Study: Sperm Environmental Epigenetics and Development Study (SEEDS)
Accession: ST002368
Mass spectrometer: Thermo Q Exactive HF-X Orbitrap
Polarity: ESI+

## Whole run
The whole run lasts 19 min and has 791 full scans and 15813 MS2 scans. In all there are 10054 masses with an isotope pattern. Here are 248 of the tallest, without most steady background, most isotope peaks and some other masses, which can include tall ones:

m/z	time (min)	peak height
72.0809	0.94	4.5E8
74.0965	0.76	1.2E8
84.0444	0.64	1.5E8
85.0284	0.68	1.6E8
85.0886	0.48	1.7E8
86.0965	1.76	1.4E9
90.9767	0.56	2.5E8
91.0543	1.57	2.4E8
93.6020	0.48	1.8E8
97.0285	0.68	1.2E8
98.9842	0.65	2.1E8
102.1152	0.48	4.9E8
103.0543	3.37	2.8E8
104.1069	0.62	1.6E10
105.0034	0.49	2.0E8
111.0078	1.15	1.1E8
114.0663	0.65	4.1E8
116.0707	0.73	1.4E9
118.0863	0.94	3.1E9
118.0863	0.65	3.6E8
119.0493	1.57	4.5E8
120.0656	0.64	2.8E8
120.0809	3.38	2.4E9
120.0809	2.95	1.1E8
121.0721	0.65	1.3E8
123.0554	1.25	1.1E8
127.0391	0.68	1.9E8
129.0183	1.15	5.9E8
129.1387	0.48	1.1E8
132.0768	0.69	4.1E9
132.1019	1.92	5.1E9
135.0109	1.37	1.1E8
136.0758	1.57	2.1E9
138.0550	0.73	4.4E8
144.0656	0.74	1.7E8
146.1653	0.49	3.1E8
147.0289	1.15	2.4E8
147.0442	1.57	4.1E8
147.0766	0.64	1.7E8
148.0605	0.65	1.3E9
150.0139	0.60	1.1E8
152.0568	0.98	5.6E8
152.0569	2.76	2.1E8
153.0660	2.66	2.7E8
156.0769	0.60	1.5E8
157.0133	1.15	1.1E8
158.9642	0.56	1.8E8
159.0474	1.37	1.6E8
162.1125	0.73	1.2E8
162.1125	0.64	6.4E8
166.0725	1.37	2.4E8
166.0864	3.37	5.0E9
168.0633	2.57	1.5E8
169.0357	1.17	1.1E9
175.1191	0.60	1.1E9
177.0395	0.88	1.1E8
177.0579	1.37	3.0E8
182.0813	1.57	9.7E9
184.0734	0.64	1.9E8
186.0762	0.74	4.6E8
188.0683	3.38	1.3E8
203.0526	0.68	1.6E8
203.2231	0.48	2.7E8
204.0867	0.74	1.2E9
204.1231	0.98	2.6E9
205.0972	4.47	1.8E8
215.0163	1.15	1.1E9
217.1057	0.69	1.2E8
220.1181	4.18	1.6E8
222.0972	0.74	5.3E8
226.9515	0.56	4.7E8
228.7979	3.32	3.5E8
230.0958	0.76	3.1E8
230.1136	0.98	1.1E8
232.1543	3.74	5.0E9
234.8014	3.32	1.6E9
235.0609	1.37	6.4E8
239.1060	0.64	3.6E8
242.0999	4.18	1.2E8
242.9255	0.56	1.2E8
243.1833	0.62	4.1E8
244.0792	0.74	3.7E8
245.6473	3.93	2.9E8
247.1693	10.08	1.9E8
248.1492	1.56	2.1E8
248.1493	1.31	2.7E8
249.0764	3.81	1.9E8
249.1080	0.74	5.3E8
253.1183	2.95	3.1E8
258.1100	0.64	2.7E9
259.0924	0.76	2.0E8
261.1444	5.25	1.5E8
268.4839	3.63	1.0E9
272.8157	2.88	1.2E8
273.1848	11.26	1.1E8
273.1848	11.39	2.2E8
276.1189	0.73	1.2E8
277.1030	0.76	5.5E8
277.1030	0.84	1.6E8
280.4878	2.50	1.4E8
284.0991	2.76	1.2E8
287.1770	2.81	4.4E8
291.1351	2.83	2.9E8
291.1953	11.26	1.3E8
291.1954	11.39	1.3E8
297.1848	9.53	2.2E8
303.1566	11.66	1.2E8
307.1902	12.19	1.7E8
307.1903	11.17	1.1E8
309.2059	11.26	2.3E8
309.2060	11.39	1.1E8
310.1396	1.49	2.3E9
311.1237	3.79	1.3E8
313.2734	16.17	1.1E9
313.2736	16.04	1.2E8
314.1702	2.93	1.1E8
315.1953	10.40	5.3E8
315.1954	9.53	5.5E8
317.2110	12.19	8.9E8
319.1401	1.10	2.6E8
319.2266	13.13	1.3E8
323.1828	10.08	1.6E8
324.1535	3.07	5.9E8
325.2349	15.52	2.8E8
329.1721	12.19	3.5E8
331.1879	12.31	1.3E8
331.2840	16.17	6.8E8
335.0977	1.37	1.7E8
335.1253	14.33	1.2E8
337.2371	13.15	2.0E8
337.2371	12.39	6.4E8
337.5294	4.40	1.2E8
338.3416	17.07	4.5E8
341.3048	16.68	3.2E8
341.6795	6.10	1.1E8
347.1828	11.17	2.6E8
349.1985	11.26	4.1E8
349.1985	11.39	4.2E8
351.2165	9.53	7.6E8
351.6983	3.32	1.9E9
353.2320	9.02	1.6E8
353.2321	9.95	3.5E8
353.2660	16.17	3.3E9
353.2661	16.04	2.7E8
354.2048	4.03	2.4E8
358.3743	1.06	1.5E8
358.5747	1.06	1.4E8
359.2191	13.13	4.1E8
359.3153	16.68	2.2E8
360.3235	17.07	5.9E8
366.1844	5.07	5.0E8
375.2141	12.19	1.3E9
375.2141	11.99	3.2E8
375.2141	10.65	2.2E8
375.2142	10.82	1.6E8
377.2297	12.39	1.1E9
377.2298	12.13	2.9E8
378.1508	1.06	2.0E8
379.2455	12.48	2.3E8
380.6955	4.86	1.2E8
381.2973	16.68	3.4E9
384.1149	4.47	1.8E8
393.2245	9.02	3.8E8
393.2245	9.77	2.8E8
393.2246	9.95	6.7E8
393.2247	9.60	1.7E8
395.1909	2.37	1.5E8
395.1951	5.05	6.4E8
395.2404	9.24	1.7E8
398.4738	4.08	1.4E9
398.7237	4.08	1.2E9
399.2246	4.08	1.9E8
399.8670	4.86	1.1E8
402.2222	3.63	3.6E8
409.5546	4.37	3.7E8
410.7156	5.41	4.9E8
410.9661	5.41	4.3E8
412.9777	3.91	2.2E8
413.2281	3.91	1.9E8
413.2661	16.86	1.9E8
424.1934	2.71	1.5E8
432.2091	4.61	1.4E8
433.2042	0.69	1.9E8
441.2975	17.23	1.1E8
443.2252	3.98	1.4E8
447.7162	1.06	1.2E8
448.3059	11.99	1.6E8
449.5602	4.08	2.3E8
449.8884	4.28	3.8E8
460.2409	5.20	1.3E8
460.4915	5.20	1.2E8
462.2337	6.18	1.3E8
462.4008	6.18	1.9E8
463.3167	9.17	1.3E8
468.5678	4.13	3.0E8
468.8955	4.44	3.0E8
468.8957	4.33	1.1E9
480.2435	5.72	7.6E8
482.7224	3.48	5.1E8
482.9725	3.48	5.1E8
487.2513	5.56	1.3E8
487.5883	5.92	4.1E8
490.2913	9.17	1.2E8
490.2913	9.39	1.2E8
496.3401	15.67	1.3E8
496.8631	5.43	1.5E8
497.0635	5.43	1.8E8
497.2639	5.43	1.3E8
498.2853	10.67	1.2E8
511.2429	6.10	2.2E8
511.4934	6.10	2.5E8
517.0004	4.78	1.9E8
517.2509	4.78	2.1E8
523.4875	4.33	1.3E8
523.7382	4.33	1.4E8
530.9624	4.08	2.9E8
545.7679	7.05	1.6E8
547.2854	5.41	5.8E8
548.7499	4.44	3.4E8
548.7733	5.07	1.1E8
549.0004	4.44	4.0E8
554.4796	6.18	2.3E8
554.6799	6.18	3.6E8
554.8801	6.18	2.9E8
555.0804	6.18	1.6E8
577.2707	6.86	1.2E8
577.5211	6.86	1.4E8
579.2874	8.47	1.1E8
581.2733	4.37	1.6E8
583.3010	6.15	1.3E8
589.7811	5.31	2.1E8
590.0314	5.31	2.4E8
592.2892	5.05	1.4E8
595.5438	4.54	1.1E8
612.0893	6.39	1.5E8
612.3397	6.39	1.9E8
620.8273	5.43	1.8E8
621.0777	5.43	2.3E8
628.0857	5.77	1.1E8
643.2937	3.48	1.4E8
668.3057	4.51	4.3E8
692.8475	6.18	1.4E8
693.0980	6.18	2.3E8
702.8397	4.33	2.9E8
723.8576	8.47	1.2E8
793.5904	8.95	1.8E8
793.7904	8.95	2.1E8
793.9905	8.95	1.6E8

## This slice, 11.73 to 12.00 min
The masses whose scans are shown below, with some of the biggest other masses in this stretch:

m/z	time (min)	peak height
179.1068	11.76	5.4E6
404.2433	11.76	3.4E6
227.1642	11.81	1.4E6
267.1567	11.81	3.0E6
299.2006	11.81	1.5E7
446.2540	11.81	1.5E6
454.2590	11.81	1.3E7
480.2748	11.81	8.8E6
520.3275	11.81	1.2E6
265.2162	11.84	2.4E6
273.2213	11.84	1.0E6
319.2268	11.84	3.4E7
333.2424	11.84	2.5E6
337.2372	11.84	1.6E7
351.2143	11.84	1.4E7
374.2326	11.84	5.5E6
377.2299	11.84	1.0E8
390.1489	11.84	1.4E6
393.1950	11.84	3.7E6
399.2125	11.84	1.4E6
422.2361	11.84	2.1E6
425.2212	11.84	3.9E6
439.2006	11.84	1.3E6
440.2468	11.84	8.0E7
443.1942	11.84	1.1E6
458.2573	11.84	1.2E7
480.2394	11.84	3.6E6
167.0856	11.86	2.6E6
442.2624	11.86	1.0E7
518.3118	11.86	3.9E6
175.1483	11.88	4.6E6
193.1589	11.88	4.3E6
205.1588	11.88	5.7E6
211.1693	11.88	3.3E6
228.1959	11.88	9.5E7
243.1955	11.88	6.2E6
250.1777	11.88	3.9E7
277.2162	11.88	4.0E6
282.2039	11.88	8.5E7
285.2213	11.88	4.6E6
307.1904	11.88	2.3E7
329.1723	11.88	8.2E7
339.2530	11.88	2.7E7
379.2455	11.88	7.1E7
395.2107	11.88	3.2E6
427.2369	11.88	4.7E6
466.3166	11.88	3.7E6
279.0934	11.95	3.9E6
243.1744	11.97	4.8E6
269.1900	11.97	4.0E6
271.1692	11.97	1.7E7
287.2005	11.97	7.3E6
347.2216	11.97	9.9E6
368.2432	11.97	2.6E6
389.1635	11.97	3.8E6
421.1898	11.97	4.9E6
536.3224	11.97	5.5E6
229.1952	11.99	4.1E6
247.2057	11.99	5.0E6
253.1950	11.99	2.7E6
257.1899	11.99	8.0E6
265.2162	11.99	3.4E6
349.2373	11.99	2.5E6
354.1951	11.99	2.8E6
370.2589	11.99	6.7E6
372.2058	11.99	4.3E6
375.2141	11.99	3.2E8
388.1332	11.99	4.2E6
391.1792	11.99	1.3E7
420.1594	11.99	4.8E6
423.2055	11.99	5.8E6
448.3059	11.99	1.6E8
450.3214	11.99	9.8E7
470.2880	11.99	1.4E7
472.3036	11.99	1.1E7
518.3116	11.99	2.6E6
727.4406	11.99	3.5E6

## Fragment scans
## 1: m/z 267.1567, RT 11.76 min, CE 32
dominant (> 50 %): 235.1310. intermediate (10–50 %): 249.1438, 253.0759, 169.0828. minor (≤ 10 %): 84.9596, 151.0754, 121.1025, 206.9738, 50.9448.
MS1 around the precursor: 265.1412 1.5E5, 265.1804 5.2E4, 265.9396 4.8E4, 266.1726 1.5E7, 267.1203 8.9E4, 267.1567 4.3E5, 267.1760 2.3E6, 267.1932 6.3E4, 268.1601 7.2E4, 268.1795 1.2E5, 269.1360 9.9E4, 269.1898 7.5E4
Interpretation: Best ion formula, uncertain: C13H24NaO4+. This scan alone may not settle the call. Estimated probability 0.71. The spectrum may be mixed.
Annotated peaks:
  235.1310 C12H20NaO3+ loss of CH4O
  169.0828 C7H14NaO3+ loss of C6H10O

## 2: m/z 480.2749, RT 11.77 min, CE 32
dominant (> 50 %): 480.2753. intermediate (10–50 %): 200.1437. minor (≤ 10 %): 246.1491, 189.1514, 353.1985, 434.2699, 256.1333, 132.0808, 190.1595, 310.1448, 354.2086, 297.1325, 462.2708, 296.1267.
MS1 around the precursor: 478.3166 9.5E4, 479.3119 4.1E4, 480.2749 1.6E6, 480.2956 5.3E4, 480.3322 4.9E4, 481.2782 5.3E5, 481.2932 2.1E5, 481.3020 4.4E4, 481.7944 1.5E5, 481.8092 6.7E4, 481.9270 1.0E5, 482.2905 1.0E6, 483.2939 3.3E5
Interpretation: Likely formula C29H37NO5 ([M+H]+, ion C29H38NO5+). Estimated probability 0.74.
Annotated peaks:
  480.2753 C29H38NO5+ precursor
  434.2699 C28H36NO3+ loss of CH2O2
  353.1985 C22H27NO3+•
  310.1448 C19H20NO3+ loss of C10H18O2
  256.1333 C16H18NO2+
  246.1491 C15H20NO2+
  200.1437 C14H18N+
  190.1595 C13H20N+
  189.1514 C13H19N+•
  132.0808 C9H10N+

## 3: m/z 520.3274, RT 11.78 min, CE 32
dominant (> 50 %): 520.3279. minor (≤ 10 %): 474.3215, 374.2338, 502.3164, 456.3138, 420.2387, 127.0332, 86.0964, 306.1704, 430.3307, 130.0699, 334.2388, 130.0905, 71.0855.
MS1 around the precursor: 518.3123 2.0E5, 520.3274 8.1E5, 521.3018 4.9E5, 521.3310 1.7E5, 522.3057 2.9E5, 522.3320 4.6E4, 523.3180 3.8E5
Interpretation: Level 4: C29H45NO7 | [M+H]+.
Annotated peaks:
  520.3279 C29H46NO7+ precursor
  502.3164 C29H44NO6+ loss of H2O
  474.3215 C28H44NO5+ loss of CH2O2
  430.3307 C27H44NO3+ loss of C2H2O4
  420.2387 C23H34NO6+ loss of C6H12O
  374.2338 C22H32NO4+ loss of C7H14O3
  334.2388 C20H32NO3+ loss of C9H14O4
  306.1704 C17H24NO4+
  86.0964 C5H12N+
  71.0855 C5H11+

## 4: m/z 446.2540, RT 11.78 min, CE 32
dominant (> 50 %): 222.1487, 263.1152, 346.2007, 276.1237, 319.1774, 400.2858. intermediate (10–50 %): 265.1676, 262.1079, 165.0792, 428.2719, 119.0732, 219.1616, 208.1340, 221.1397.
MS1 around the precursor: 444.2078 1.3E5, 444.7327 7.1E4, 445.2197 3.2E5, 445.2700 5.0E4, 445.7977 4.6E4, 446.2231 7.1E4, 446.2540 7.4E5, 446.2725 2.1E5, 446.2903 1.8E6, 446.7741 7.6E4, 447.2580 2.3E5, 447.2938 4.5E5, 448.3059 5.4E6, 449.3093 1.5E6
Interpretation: Formula: undetermined. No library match. The spectrum may be mixed.

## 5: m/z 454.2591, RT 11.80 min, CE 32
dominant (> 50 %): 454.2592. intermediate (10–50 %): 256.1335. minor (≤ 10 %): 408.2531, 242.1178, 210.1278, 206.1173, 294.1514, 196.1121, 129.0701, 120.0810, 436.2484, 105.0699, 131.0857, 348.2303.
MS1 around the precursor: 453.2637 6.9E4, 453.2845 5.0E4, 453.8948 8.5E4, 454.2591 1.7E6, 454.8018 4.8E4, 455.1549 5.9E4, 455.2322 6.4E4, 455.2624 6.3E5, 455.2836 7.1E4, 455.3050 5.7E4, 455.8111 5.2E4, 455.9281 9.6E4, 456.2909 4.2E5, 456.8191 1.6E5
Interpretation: The ion is C27H36NO5+. Estimated probability 0.99.
Annotated peaks:
  454.2592 C27H36NO5+ precursor
  436.2484 C27H34NO4+ loss of H2O
  408.2531 C26H34NO3+ loss of CH2O2
  348.2303 C21H32O4+•
  256.1335 C16H18NO2+ loss of C11H18O3
  242.1178 C15H16NO2+
  210.1278 C15H16N+
  206.1173 C12H16NO2+
  196.1121 C14H14N+
  131.0857 C10H11+
  129.0701 C10H9+
  120.0810 C8H10N+
  105.0699 C8H9+

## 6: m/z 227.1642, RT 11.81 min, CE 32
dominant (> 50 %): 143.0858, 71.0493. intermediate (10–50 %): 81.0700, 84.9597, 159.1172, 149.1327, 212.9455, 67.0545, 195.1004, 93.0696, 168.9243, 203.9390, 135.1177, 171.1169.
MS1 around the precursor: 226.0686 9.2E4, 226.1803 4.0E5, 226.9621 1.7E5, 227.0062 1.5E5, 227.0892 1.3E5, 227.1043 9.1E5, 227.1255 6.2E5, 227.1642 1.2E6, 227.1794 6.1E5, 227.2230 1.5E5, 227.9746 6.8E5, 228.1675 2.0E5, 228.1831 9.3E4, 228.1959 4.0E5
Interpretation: By mass alone: 149.1327 C11H17+, 93.0696 C7H9+, 81.0700 C6H9+, 71.0493 C4H7O+, 67.0545 C5H7+. Formula: undetermined. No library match. The spectrum may be mixed.

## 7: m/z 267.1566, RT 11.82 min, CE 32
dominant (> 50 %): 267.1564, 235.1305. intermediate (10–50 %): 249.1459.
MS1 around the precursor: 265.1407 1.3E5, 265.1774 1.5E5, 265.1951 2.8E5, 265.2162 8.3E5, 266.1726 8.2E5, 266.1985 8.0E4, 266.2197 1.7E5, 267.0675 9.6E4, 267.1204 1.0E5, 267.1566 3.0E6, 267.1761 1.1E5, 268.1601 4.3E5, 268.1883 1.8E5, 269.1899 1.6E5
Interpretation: Likely formula C13H24O4 ([M+Na]+, ion C13H24NaO4+). This scan alone may not settle the call. Estimated probability 0.79.
Candidates for C13H24O4 [M+Na]+, with the chance of each:
  Brassylic acid, O=C(O)CCCCCCCCCCCC(=O)O: 12%
  other: 88%
Annotated peaks:
  267.1564 C13H24NaO4+ precursor
  249.1459 C13H22NaO3+ loss of H2O
  235.1305 C12H20NaO3+ loss of CH4O

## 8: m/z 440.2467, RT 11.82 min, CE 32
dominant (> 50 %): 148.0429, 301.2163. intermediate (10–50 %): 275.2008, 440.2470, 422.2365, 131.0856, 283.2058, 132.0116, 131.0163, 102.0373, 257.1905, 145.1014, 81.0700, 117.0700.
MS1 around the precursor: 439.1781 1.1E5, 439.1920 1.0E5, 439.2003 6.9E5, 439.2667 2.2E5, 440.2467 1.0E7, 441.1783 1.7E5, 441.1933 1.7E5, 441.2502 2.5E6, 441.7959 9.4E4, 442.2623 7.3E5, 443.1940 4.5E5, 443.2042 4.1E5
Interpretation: The ion is C23H38NO5S+. Estimated probability 0.99.
Annotated peaks:
  440.2470 C23H38NO5S+ precursor
  422.2365 C23H36NO4S+ loss of H2O
  301.2163 C20H29O2+ loss of C3H9NO3S
  283.2058 C20H27O+
  275.2008 C18H27O2+ loss of C5H11NO3S
  257.1905 C18H25O+ loss of C5H13NO4S
  148.0429 C5H10NO2S+
  145.1014 C11H13+
  132.0116 C4H6NO2S+
  131.0856 C10H11+
  131.0163 C5H7O2S+
  117.0700 C9H9+
  102.0373 C4H8NS+
  81.0700 C6H9+

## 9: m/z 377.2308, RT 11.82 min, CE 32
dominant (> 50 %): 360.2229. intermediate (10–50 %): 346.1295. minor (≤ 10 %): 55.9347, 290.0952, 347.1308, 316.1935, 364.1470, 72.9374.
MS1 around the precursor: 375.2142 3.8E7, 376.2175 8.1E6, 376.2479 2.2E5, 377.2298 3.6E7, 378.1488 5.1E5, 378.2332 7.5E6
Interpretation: The ion is C20H34NaO5+. This scan alone may not settle the call. Some main peaks are unassigned, so the spectrum may be mixed.

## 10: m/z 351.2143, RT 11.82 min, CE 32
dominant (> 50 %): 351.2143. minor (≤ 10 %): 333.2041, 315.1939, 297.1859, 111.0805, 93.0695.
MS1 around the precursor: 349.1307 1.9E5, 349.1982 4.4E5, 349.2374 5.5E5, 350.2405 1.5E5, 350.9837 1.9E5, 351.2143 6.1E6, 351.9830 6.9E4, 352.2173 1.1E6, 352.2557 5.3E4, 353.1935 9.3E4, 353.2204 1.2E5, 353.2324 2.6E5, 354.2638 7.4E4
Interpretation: The ion is C18H32NaO5+. Estimated probability 0.91.
Annotated peaks:
  351.2143 C18H32NaO5+ precursor
  333.2041 C18H30NaO4+ loss of H2O
  111.0805 C7H11O+
  93.0695 C7H9+

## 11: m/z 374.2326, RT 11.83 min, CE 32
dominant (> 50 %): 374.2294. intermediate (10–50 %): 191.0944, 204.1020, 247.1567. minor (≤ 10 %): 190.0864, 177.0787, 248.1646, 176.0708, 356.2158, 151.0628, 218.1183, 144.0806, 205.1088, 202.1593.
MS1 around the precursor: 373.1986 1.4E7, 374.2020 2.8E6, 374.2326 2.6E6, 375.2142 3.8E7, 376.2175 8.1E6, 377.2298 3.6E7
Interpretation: Ranked ion formulas (unconfirmed): C22H32NO4+, score 0.94. Under C22H32NO4+: assigned ions: 248.1646 C15H22NO2+, 218.1183 C13H16NO2+, 204.1020 C12H14NO2+, 202.1593 C14H20N+, 190.0864 C11H12NO2+, 176.0708 C10H10NO2+, 144.0806 C10H10N+. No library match. The spectrum may be mixed.

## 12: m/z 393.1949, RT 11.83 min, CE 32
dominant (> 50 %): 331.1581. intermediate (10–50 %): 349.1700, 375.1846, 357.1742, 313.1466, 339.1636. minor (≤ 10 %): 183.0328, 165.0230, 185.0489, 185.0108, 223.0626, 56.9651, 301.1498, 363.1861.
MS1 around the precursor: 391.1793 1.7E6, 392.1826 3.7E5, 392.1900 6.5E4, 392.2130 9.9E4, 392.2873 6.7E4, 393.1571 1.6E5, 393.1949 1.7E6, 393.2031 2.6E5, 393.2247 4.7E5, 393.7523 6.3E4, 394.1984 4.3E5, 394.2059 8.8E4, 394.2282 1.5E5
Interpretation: Neutral losses: H2O to 375.1846, 2 H2O to 357.1742, 3 H2O to 339.1636. Formula: undetermined. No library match.

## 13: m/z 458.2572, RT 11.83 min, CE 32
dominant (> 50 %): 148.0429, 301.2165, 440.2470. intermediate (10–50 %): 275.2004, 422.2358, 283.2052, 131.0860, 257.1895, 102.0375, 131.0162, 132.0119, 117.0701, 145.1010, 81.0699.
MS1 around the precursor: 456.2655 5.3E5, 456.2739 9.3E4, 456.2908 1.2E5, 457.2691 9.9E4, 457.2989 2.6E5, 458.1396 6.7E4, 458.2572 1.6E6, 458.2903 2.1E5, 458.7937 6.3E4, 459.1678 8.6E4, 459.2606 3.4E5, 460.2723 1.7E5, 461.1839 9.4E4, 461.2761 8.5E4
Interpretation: Likely formula C23H39NO6S ([M+H]+, ion C23H40NO6S+). Estimated probability 0.86.
Candidates for C23H39NO6S [M+H]+, with the chance of each:
  eLTB3, CCCCCC=CCC(O)CC=CC=CC(SCC(N)C(=O)O)C(O)CCCC(=O)O: 10%
  other: 90%
Annotated peaks:
  440.2470 C23H38NO5S+ loss of H2O
  422.2358 C23H36NO4S+ loss of 2 H2O
  301.2165 C20H29O2+
  283.2052 C20H27O+
  275.2004 C18H27O2+ loss of C5H13NO4S
  257.1895 C18H25O+
  148.0429 C5H10NO2S+
  145.1010 C11H13+
  132.0119 C4H6NO2S+
  131.0860 C10H11+
  131.0162 C5H7O2S+
  117.0701 C9H9+
  102.0375 C4H8NS+
  81.0699 C6H9+

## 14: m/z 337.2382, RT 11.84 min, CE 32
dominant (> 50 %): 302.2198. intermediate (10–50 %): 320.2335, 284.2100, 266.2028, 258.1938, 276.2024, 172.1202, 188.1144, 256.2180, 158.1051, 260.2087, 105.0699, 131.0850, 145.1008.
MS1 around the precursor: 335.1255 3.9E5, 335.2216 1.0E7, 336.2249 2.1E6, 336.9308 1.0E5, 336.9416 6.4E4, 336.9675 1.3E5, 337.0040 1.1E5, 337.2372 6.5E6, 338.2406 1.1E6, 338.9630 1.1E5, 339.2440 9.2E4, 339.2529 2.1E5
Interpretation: The ion is C20H33O4+. This scan alone may not settle the call. Some main peaks are unassigned, so the spectrum may be mixed.

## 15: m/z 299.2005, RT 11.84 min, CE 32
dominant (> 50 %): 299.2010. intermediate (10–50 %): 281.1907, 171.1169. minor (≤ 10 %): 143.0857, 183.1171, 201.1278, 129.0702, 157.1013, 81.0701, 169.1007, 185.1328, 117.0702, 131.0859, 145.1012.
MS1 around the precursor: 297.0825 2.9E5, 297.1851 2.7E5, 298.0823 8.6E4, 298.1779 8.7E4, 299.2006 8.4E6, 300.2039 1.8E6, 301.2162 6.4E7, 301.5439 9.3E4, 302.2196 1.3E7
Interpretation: The ion is C20H27O2+. Estimated probability 1.00.
Annotated peaks:
  299.2010 C20H27O2+ precursor
  281.1907 C20H25O+ loss of H2O
  201.1278 C14H17O+ loss of C6H10O
  185.1328 C14H17+ loss of C6H10O2
  183.1171 C14H15+ loss of C6H12O2
  171.1169 C13H15+ loss of C7H12O2
  169.1007 C13H13+ loss of C7H14O2
  157.1013 C12H13+ loss of C8H14O2
  145.1012 C11H13+ loss of C9H14O2
  143.0857 C11H11+ loss of C9H16O2
  131.0859 C10H11+ loss of C10H16O2
  129.0702 C10H9+ loss of C10H18O2
  117.0702 C9H9+ loss of C11H18O2
  81.0701 C6H9+

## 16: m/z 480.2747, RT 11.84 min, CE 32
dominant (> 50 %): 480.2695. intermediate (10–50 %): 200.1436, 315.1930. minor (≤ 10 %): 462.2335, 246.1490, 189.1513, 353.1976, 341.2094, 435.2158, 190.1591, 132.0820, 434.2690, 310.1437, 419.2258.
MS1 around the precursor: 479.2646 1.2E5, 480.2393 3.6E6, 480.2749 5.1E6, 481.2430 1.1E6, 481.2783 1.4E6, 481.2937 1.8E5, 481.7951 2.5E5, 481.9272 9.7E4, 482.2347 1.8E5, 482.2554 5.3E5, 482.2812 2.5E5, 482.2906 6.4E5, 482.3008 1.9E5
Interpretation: Neutral losses: CH2O2 to 434.2690. Formula: undetermined. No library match.

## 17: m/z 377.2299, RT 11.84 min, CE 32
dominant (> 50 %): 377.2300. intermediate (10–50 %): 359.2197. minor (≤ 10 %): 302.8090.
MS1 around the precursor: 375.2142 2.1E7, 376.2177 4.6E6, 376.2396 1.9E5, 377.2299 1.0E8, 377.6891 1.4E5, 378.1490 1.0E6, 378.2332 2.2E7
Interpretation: The ion is C20H34NaO5+. This scan alone may not settle the call. Estimated probability 0.92.
Candidates for C20H34O5 [M+Na]+, with the chance of each:
  alprostadil, CCCCCC(O)C=CC1C(O)CC(=O)C1CCCCCCC(=O)O: 28%
  other: 72%
Annotated peaks:
  377.2300 C20H34NaO5+ precursor
  359.2197 C20H32NaO4+ loss of H2O

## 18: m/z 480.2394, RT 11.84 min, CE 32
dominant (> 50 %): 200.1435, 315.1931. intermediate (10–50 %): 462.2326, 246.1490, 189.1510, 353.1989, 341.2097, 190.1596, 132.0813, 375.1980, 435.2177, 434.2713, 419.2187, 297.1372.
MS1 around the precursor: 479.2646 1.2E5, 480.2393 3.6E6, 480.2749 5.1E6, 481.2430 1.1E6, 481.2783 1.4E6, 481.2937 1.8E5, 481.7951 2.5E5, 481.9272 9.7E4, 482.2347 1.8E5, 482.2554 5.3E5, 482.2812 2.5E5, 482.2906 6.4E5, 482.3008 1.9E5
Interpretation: Appears at about the same time as scan 13, and the two masses fit one molecule, C23H39NO6S, as [M+H]+ there and [M+Na]+ here. So this ion is probably C23H39NNaO6S+.
Annotated peaks:
  435.2177 C22H36NaO5S+ loss of CH3NO
  353.1989 C16H33O6S+ loss of C7H6NNa
  341.2097 C20H30NaO3+ loss of C3H9NO3S
  315.1931 C18H28NaO3+ loss of C5H11NO3S
  297.1372 C12H25O6S+ loss of C11H14NNa
  246.1490 C15H20NO2+
  200.1435 C14H18N+
  190.1596 C13H20N+
  189.1510 C13H19N+•
  132.0813 C9H10N+

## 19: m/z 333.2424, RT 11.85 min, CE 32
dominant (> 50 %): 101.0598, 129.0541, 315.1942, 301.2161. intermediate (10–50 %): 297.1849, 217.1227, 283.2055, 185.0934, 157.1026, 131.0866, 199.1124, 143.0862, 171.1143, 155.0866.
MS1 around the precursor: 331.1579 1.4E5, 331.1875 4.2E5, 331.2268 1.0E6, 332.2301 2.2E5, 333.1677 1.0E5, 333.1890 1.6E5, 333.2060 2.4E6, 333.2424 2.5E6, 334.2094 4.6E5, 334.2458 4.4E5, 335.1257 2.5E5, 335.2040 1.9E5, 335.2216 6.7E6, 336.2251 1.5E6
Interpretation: Best ion formula, uncertain: C21H33O3+. Estimated probability 0.88. The spectrum may be mixed.
Annotated peaks:
  301.2161 C20H29O2+ loss of CH4O
  283.2055 C20H27O+
  217.1227 C14H17O2+ loss of C7H16O
  155.0866 C12H11+
  143.0862 C11H11+ loss of C10H22O3
  131.0866 C10H11+
  129.0541 C6H9O3+
  101.0598 C5H9O2+

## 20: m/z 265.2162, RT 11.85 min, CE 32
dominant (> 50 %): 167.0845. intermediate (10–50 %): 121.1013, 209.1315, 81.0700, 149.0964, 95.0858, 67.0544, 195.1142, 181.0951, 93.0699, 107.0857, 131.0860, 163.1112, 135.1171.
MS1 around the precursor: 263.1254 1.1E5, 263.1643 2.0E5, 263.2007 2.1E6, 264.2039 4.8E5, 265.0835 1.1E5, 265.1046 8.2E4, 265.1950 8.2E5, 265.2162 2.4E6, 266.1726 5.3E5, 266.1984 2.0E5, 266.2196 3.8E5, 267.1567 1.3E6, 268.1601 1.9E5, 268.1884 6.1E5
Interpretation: The ion is C17H29O2+. Estimated probability 0.99.
Annotated peaks:
  163.1112 C11H15O+ loss of C6H14O
  149.0964 C10H13O+ loss of C7H16O
  135.1171 C10H15+ loss of C7H14O2
  131.0860 C10H11+
  121.1013 C9H13+ loss of C8H16O2
  107.0857 C8H11+ loss of C9H18O2
  95.0858 C7H11+ loss of C10H18O2
  93.0699 C7H9+ loss of C10H20O2
  81.0700 C6H9+ loss of C11H20O2
  67.0544 C5H7+ loss of C12H22O2

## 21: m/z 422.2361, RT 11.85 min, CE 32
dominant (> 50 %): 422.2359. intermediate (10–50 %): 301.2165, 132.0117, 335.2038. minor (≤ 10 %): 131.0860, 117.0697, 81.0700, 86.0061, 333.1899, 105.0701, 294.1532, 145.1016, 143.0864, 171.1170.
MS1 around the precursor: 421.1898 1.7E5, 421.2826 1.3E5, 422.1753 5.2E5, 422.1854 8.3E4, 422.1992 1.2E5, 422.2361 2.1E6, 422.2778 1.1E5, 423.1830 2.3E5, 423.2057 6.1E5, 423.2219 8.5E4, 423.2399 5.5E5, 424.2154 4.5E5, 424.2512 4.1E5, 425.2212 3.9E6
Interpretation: Comes out with scan 13, and together they fit one molecule, C23H39NO6S, as [M+H]+ there and [M+H-2H2O]+ here. The ion is then C23H36NO4S+.
Annotated peaks:
  422.2359 C23H36NO4S+ precursor
  335.2038 C20H31O2S+ loss of C3H5NO2
  301.2165 C20H29O2+ loss of C3H7NO2S
  294.1532 C16H24NO2S+ loss of C7H12O2
  171.1170 C13H15+
  145.1016 C11H13+
  143.0864 C11H11+
  132.0117 C4H6NO2S+
  131.0860 C10H11+
  117.0697 C9H9+
  105.0701 C8H9+
  86.0061 C3H4NS+
  81.0700 C6H9+

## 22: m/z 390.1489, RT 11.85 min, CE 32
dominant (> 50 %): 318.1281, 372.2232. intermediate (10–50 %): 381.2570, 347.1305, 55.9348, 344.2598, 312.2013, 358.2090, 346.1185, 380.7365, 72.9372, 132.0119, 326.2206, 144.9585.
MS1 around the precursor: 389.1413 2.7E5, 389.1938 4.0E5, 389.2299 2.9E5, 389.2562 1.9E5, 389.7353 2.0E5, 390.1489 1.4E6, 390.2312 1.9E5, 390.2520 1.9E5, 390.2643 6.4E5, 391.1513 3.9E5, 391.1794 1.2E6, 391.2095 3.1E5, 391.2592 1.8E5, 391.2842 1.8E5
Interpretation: Formula: undetermined. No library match. The spectrum may be mixed.

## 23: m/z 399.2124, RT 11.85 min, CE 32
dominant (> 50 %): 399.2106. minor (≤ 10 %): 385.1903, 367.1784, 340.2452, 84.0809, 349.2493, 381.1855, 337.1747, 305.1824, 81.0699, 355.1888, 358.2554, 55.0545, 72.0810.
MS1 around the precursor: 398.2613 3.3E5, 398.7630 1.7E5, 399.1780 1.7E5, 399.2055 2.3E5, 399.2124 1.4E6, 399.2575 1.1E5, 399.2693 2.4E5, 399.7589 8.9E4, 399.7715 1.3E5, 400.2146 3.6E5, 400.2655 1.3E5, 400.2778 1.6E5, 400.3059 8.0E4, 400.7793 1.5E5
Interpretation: By mass alone: 84.0809 C5H10N+, 81.0699 C6H9+, 72.0810 C4H10N+, 55.0545 C4H7+. Commonly read as 84.0809 (lysine or pipecolate immonium), though other structures fit. Formula: undetermined. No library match.

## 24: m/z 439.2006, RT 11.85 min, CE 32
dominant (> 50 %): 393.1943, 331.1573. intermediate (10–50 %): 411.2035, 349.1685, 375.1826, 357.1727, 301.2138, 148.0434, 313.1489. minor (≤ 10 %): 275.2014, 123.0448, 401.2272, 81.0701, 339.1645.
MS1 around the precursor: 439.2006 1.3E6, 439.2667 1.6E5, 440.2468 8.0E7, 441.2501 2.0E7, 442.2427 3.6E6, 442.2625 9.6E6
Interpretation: Neutral losses: CH2O2 to 393.1943. By mass alone: 81.0701 C6H9+. Ranked ion formulas (unconfirmed): C22H32ClN2O5+, score 0.25. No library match.

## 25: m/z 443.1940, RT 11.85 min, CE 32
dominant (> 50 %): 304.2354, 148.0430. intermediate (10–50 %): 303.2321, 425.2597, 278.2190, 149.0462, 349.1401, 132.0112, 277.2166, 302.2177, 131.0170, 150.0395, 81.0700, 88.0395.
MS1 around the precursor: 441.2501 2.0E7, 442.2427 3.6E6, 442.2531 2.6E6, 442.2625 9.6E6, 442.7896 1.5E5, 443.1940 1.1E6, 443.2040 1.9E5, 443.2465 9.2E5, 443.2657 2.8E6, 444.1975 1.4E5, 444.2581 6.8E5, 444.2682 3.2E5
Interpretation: By mass alone: 88.0395 C3H6NO2+, 81.0700 C6H9+. Formula: undetermined. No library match. The spectrum may be mixed.

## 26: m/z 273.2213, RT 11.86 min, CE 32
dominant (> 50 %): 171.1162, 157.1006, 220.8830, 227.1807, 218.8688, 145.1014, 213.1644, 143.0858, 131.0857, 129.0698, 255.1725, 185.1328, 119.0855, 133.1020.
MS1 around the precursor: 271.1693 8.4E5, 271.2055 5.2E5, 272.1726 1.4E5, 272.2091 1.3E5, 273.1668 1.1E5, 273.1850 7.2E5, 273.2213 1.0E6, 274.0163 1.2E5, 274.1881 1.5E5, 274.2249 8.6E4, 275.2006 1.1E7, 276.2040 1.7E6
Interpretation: Neutral losses: C2H6O to 227.1807. By mass alone: 145.1014 C11H13+, 143.0858 C11H11+, 131.0857 C10H11+, 129.0698 C10H9+, 119.0855 C9H11+. Formula: undetermined. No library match.

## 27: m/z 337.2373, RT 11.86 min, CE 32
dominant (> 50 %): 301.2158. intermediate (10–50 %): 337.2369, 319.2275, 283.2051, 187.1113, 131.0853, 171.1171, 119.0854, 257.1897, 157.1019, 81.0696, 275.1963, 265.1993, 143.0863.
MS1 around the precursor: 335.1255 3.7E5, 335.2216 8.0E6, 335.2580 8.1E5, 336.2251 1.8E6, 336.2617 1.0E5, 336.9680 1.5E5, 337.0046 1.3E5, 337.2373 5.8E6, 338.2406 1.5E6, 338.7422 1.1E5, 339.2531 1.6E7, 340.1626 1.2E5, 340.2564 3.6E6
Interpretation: The ion is C20H33O4+. Estimated probability 1.00.
Annotated peaks:
  337.2369 C20H33O4+ precursor
  319.2275 C20H31O3+ loss of H2O
  301.2158 C20H29O2+ loss of 2 H2O
  283.2051 C20H27O+ loss of 3 H2O
  257.1897 C18H25O+
  171.1171 C13H15+
  157.1019 C12H13+
  143.0863 C11H11+
  131.0853 C10H11+
  119.0854 C9H11+
  81.0696 C6H9+

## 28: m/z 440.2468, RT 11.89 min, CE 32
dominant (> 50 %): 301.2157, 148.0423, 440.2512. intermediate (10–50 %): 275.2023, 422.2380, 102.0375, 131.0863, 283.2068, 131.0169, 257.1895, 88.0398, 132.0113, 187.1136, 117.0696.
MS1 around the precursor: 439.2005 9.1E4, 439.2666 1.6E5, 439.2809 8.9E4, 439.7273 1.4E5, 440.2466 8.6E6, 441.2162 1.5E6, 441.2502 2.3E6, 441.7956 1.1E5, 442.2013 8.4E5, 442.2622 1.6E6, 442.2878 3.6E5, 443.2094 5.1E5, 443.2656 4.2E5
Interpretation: Comes out with scan 13, and together they fit one molecule, C23H39NO6S, as [M+H]+ there and [M+H-H2O]+ here. Going by this scan only: By mass alone: 117.0696 C9H9+, 88.0398 C3H6NO2+. Formula: undetermined. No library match.

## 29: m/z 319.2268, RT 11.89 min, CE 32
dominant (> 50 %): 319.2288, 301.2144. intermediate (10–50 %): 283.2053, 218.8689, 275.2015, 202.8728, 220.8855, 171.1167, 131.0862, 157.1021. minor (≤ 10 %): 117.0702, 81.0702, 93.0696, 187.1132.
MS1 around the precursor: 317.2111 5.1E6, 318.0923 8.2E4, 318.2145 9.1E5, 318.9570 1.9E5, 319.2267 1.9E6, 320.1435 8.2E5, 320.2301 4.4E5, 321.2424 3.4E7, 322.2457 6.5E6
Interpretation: The ion is C20H31O3+. Estimated probability 1.00.
Candidates, with the chance of each:
  PGB1, CCCCCC(O)C=CC1=C(CCCCCCC(=O)O)C(=O)CC1 as [M+H-H2O]+: 45%
  alprostadil, CCCCCC(O)C=CC1C(O)CC(=O)C1CCCCCCC(=O)O as [M+H-2H2O]+: 12%
  CCCCCC(O)C=CC1=C(CCCCCCC(=O)O)CCC1=O as [M+H-H2O]+: 10%
  CCCCCC1C(=O)C=CC1C=CC(O)CCCCCCC(=O)O as [M+H-H2O]+: 4%
  CCCCCC1=C(C=CC(O)CCCCCCC(=O)O)C(=O)CC1 as [M+H-H2O]+: 3%
  other: 26%
Annotated peaks:
  319.2288 C20H31O3+ precursor
  283.2053 C20H27O+ loss of 2 H2O
  275.2015 C18H27O2+ loss of C2H4O
  171.1167 C13H15+ loss of C7H16O3
  157.1021 C12H13+ loss of C8H18O3
  131.0862 C10H11+ loss of C10H20O3
  117.0702 C9H9+
  93.0696 C7H9+
  81.0702 C6H9+

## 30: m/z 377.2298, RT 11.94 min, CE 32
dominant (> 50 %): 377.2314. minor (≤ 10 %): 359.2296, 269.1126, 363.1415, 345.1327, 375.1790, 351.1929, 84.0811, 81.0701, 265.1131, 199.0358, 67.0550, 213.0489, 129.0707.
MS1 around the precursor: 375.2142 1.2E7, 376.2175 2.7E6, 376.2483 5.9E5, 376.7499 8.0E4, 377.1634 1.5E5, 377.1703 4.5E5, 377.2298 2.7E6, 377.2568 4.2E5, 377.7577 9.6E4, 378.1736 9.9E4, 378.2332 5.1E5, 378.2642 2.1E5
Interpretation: By mass alone: 84.0811 C5H10N+, 81.0701 C6H9+. Commonly read as 84.0811 (lysine or pipecolate immonium), though other structures fit. Formula: undetermined. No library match.

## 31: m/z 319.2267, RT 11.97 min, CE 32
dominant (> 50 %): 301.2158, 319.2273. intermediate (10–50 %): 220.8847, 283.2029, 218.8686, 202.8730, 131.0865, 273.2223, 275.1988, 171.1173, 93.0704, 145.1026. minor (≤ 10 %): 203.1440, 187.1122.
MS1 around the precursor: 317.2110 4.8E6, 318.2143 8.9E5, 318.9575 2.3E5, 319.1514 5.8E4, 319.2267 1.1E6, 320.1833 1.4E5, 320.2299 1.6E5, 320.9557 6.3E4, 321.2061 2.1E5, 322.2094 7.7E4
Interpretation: The ion is C20H31O3+. Estimated probability 1.00.
Candidates, with the chance of each:
  PGB1, CCCCCC(O)C=CC1=C(CCCCCCC(=O)O)C(=O)CC1 as [M+H-H2O]+: 46%
  alprostadil, CCCCCC(O)C=CC1C(O)CC(=O)C1CCCCCCC(=O)O as [M+H-2H2O]+: 12%
  CCCCCC(O)C=CC1=C(CCCCCCC(=O)O)CCC1=O as [M+H-H2O]+: 10%
  CCCCCC1C(=O)C=CC1C=CC(O)CCCCCCC(=O)O as [M+H-H2O]+: 4%
  CCCCCC1=C(C=CC(O)CCCCCCC(=O)O)C(=O)CC1 as [M+H-H2O]+: 3%
  other: 25%
Annotated peaks:
  319.2273 C20H31O3+ precursor
  301.2158 C20H29O2+ loss of H2O
  273.2223 C19H29O+ loss of CH2O2
  203.1440 C14H19O+ loss of C6H12O2
  187.1122 C13H15O+ loss of C7H16O2
  171.1173 C13H15+ loss of C7H16O3
  131.0865 C10H11+ loss of C10H20O3
  93.0704 C7H9+

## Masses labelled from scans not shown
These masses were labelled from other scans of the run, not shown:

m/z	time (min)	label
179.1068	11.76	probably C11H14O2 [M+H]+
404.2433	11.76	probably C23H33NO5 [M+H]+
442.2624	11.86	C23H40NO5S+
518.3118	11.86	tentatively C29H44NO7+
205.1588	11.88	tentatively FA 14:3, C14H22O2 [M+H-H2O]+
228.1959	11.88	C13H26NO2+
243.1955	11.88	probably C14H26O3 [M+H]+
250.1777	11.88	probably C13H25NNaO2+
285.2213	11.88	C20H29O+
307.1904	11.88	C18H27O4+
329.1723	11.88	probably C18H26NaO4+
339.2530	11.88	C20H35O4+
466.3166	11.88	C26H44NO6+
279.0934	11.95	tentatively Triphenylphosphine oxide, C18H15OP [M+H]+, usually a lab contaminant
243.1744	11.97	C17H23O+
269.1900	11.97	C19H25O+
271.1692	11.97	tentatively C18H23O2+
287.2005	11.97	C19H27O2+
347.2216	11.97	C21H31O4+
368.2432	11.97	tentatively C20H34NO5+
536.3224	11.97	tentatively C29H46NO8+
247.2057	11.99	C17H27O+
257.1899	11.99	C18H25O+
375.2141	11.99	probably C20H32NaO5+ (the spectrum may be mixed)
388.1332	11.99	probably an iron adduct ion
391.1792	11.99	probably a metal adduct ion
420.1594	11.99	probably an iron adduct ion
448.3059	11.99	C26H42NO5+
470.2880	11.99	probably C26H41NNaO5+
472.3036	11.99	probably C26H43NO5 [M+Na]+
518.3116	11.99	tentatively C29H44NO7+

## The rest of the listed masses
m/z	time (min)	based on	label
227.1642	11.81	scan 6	no label
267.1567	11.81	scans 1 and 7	probably C13H24O4 [M+Na]+
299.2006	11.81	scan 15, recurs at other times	C20H27O2+ (perhaps background, or a peak's tail)
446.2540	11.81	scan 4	no label
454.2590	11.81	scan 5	C27H36NO5+
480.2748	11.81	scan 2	probably C29H37NO5 [M+H]+
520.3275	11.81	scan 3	probably C29H45NO7 [M+H]+
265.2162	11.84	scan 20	C17H29O2+
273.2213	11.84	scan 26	no label
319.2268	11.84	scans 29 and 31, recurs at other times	C20H31O3+ (perhaps background, or a peak's tail)
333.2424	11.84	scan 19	tentatively C21H33O3+ (the spectrum may be mixed)
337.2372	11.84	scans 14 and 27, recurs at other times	probably C20H33O4+ (the spectrum may be mixed) (perhaps background, or a peak's tail)
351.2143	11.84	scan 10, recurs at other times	C18H32NaO5+ (perhaps background, or a peak's tail)
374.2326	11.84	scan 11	no label
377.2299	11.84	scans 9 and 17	probably C20H34NaO5+ (the spectrum may be mixed)
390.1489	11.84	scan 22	no label
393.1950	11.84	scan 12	no label
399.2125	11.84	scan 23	no label
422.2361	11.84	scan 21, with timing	probably [M+H-2H2O]+ of the molecule that gives 458.2573 (C23H39NO6S)
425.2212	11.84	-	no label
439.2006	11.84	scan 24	no label
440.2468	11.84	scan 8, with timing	probably [M+H-H2O]+ of the molecule that gives 458.2573 (C23H39NO6S)
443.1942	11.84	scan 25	no label
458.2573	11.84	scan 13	probably C23H39NO6S [M+H]+
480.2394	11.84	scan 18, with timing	probably [M+Na]+ of the molecule that gives 458.2573 (C23H39NO6S)
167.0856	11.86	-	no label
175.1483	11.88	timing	probably [M+H-2H2O]+ of the molecule that gives 228.1959 (C13H22O2)
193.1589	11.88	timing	probably [M+H-H2O]+ of the molecule that gives 228.1959 (C13H22O2)
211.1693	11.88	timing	probably [M+H]+ of the molecule that gives 228.1959 (C13H22O2)
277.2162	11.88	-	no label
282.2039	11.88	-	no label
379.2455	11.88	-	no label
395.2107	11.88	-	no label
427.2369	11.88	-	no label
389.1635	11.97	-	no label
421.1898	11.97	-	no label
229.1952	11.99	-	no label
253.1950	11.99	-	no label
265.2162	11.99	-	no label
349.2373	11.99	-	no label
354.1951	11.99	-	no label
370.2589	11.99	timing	probably [M+NH4]+ of the molecule that gives 375.2141 (C20H32O5)
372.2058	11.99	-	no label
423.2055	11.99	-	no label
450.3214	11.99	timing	probably [M+H]+ of the molecule that gives 472.3036 (C26H43NO5)
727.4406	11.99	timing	probably [2M+Na]+ of the molecule that gives 375.2141 (C20H32O5)

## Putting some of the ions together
- At 11.84 min, 4 masses probably come from one molecule, C23H39NO6S: 458.2573 [M+H]+, 480.2394 [M+Na]+, 440.2468 [M+H-H2O]+ and 422.2361 [M+H-2H2O]+.
- At 11.88 min, 4 masses probably come from one molecule, C13H22O2: 228.1959 [M+NH4]+, 211.1693 [M+H]+, 193.1589 [M+H-H2O]+ and 175.1483 [M+H-2H2O]+.
- At 11.99 min, 2 masses probably come from one molecule, C26H43NO5: 472.3036 [M+Na]+ and 450.3214 [M+H]+.
- At 11.99 min, 3 masses probably come from one molecule, C20H32O5: 375.2141 [M+Na]+, 370.2589 [M+NH4]+ and 727.4406 [2M+Na]+.